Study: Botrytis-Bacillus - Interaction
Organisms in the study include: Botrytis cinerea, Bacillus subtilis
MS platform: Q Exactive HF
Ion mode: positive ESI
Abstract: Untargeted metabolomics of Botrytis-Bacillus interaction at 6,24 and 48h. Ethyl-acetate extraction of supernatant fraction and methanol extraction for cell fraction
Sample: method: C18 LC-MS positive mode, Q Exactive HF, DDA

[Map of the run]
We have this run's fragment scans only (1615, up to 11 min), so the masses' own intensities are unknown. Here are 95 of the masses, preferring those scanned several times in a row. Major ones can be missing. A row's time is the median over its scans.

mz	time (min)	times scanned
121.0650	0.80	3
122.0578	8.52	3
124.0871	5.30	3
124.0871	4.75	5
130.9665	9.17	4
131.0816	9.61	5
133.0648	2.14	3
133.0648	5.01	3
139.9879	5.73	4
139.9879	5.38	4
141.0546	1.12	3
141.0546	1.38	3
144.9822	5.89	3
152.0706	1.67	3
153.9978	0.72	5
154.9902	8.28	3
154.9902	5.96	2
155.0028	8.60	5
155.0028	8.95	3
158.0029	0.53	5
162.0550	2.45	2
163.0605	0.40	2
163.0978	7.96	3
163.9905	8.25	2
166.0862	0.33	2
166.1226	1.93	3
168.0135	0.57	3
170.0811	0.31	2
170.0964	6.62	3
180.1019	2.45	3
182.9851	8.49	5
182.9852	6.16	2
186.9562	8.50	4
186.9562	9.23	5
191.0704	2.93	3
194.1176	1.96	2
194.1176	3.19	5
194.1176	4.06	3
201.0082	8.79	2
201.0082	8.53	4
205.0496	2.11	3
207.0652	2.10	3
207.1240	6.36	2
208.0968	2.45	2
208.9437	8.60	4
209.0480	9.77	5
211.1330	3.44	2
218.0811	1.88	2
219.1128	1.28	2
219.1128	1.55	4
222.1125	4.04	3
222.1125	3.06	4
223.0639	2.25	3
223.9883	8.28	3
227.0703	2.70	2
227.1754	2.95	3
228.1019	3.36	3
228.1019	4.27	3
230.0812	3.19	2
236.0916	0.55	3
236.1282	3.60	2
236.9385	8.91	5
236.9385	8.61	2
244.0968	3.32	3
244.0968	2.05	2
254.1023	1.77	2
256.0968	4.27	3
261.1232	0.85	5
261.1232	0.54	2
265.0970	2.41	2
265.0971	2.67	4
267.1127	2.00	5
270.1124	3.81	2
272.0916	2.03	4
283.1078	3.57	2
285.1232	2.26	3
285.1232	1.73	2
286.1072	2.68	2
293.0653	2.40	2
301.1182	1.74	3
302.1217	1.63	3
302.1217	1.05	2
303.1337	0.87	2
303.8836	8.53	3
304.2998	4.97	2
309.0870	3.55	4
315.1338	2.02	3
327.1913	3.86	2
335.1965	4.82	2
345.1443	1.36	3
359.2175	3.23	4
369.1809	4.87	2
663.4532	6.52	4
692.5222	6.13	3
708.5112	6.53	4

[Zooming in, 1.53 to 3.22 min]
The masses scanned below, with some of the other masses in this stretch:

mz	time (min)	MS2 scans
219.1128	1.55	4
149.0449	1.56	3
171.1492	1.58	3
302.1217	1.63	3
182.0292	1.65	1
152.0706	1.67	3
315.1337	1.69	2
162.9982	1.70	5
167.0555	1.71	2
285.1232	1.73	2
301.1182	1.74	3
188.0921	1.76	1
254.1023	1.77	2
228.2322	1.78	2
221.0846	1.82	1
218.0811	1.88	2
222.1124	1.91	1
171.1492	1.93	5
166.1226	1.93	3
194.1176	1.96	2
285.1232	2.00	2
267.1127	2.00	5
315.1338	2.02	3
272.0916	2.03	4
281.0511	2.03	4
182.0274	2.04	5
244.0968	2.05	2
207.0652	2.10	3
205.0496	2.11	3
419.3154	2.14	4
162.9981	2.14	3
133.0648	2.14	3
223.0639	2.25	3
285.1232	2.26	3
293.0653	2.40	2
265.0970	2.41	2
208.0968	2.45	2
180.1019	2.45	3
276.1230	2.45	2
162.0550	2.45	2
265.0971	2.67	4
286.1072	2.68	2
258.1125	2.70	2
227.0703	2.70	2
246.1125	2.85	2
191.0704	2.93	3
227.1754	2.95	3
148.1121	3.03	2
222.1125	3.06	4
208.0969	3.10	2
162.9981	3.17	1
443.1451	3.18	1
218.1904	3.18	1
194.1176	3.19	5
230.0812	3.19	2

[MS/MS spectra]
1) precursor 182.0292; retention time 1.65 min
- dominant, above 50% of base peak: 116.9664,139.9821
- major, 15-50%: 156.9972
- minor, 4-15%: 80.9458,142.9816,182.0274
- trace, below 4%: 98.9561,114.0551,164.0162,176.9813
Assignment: Reads as inorganic or metal-containing ion. (p = 0.80)

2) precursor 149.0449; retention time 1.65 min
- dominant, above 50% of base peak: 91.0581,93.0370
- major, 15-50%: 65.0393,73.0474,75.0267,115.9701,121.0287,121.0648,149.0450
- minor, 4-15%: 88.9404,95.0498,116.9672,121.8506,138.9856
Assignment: Low-mass fragments fit 95.0498 C6H7O+.

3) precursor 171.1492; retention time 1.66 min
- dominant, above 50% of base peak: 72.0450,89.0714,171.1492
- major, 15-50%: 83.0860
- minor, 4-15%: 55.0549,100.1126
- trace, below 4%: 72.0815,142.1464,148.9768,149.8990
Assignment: C9H19N2O+; most likely C9H18N2O as [M+H]+. No structure assigned. (p = 0.90).
Assigned peaks: m/z 55.0549 C4H7+; m/z 72.0450 C3H6NO+ loss of C6H13N; m/z 83.0860 C6H11+ loss of C3H8N2O; m/z 89.0714 C3H9N2O+ loss of C6H10; m/z 100.1126 C6H14N+ loss of C3H5NO; m/z 171.1492 C9H19N2O+ (precursor)
Chance of each structure for C9H18N2O [M+H]+: 3-Cyclohexyl-1,1-dimethylurea, CN(C)C(=O)NC1CCCCC1 28%; something else 72%

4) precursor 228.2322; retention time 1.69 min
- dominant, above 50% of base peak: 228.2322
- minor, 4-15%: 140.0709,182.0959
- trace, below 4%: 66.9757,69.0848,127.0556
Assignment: Ion formula C14H30NO+; adduct and structure open. A better scan would help confirm this.

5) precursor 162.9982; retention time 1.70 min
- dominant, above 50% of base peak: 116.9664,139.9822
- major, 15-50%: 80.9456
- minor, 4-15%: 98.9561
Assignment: Reads as inorganic or metal-containing ion. (p = 0.80)

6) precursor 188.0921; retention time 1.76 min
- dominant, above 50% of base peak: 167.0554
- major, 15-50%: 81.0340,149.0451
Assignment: Reads as siloxane background ion. (p = 0.95)

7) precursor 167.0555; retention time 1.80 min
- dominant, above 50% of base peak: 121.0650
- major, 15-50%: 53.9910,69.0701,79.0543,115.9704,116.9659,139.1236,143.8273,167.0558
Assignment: Reads as inorganic or metal-containing ion. A better scan would help confirm this. (p = 0.78)

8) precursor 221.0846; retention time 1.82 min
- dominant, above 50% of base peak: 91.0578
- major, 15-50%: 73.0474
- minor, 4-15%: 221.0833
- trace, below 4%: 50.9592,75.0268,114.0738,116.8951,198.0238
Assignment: Reads as metal adduct ion. (p = 0.97)

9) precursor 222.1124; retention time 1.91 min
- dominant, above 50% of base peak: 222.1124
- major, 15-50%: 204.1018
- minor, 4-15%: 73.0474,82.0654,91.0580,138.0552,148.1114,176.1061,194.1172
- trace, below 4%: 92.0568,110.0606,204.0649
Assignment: C12H16NO3+; most likely C12H15NO3 as [M+H]+. No structure assigned. (p = 0.87).
Assigned peaks: m/z 82.0654 C5H8N+; m/z 110.0606 C6H8NO+; m/z 138.0552 C7H8NO2+ loss of C5H8O; m/z 148.1114 C10H14N+ loss of C2H2O3; m/z 194.1172 C11H16NO2+ loss of CO; m/z 204.1018 C12H14NO2+ loss of H2O; m/z 222.1124 C12H16NO3+ (precursor)

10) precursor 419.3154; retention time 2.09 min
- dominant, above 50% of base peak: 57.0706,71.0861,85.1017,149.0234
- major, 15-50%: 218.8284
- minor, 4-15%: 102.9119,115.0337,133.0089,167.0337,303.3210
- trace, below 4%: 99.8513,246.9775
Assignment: C26H43O4+; most likely C26H42O4 as [M+H]+. No structure assigned. (p = 0.96). Class: Benzene and substituted derivatives.
Assigned peaks: m/z 57.0706 C4H9+; m/z 71.0861 C5H11+; m/z 85.1017 C6H13+; m/z 149.0234 C8H5O3+; m/z 167.0337 C8H7O4+

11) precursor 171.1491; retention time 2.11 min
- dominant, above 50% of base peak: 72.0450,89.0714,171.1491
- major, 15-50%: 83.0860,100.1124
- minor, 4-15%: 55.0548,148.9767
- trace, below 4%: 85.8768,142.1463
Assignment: C9H19N2O+; most likely C9H18N2O as [M+H]+. No structure assigned. (p = 0.90).
Assigned peaks: m/z 55.0548 C4H7+; m/z 72.0450 C3H6NO+ loss of C6H13N; m/z 83.0860 C6H11+ loss of C3H8N2O; m/z 89.0714 C3H9N2O+ loss of C6H10; m/z 100.1124 C6H14N+ loss of C3H5NO; m/z 171.1491 C9H19N2O+ (precursor)
Chance of each structure for C9H18N2O [M+H]+: 3-Cyclohexyl-1,1-dimethylurea, CN(C)C(=O)NC1CCCCC1 28%; something else 72%

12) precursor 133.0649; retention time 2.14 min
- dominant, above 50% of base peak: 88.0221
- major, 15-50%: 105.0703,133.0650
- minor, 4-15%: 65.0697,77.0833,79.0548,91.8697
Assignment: Best ion formula, uncertain: C9H9O+. A better scan would help confirm this. Some main peaks are unassigned, so the spectrum may be mixed.

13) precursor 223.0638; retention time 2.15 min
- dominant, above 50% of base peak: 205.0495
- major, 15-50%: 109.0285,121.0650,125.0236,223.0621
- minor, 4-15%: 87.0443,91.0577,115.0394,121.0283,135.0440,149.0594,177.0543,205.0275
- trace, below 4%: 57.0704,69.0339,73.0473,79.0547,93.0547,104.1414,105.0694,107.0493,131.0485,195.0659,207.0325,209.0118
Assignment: Reads as metal adduct ion. A better scan would help confirm this. (p = 0.82)

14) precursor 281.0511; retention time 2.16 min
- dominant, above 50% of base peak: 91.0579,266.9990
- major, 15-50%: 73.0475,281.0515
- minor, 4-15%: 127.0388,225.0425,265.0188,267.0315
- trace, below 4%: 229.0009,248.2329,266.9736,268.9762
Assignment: Reads as siloxane background ion. (p = 0.95)

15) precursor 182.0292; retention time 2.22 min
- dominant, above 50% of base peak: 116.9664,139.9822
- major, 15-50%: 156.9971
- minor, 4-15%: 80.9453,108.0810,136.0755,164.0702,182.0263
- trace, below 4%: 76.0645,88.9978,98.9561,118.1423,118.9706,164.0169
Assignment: Reads as inorganic or metal-containing ion. (p = 0.80)

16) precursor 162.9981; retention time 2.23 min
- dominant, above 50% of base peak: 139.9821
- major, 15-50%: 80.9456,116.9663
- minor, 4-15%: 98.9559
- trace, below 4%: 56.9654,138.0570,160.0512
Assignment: Reads as inorganic or metal-containing ion. (p = 0.80)

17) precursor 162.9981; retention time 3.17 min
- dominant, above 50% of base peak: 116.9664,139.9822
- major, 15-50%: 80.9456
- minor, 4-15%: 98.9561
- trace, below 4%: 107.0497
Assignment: Reads as inorganic or metal-containing ion. (p = 0.80)

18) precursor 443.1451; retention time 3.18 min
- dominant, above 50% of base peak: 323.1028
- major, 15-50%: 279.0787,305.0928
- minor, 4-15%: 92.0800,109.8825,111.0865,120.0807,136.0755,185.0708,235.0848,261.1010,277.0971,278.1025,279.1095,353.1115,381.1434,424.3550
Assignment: Low-mass fragments fit 136.0755 C8H10NO+, 120.0807 C8H10N+.

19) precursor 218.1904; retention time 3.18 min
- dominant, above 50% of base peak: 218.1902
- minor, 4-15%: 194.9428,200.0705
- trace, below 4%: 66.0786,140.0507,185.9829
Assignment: Best ion formula, uncertain: C15H24N+.

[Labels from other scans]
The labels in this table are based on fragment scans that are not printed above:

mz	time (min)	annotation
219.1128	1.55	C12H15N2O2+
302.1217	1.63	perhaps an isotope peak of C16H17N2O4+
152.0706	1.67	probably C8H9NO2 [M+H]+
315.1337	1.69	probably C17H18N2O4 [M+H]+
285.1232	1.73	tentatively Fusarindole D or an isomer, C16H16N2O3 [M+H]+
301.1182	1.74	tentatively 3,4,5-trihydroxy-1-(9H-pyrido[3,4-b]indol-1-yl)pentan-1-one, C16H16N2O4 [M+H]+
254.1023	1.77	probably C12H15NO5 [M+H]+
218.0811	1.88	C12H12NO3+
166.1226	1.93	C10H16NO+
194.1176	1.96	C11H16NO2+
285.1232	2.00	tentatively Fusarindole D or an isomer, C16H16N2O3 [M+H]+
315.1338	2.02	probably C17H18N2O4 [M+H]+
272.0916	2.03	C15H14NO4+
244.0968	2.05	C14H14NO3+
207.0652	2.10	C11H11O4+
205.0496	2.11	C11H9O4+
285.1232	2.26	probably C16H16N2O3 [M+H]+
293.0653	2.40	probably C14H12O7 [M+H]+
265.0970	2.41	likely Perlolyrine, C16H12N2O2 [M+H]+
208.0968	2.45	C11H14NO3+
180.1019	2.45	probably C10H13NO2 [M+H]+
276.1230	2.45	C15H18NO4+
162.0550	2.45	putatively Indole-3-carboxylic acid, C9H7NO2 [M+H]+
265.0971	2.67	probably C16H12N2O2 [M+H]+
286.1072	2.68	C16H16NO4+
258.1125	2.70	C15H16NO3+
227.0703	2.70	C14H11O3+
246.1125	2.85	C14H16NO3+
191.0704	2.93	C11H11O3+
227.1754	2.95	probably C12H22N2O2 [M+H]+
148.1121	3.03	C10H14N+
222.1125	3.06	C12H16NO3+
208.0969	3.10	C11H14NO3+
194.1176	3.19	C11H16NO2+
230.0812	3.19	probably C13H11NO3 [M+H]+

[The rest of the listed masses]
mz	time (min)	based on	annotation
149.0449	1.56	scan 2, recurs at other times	unknown (perhaps background, or a peak's tail)
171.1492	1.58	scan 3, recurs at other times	probably C9H18N2O [M+H]+ (perhaps background, or a peak's tail)
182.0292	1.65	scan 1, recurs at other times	probably an inorganic or metal-containing ion (perhaps background, or a peak's tail)
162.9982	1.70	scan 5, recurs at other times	probably an inorganic or metal-containing ion (perhaps background, or a peak's tail)
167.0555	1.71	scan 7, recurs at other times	probably an inorganic or metal-containing ion (perhaps background, or a peak's tail)
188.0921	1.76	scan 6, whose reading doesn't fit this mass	unknown
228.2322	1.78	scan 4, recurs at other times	probably C14H30NO+ (perhaps background, or a peak's tail)
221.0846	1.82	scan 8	probably a metal adduct ion
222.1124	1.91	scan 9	probably C12H15NO3 [M+H]+
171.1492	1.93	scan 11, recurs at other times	probably C9H18N2O [M+H]+ (perhaps background, or a peak's tail)
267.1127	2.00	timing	probably [M+H-H2O]+ of the molecule that gives 285.1232 (tentatively Fusarindole D or an isomer)
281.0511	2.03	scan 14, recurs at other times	probably a siloxane background ion (perhaps background, or a peak's tail)
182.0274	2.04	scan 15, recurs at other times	probably an inorganic or metal-containing ion (perhaps background, or a peak's tail)
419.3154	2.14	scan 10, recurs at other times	probably C26H42O4 [M+H]+ (perhaps background, or a peak's tail)
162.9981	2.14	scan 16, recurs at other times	probably an inorganic or metal-containing ion (perhaps background, or a peak's tail)
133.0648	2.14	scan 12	tentatively C9H9O+ (the spectrum may be mixed)
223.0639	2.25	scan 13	probably a metal adduct ion
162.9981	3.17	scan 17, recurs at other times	probably an inorganic or metal-containing ion (perhaps background, or a peak's tail)
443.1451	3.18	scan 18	unknown
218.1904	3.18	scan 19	tentatively C15H24N+

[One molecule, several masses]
- At 2.00 min, 2 masses probably come from one molecule, tentatively Fusarindole D or an isomer (C16H16N2O3): 285.1232 [M+H]+ and 267.1127 [M+H-H2O]+.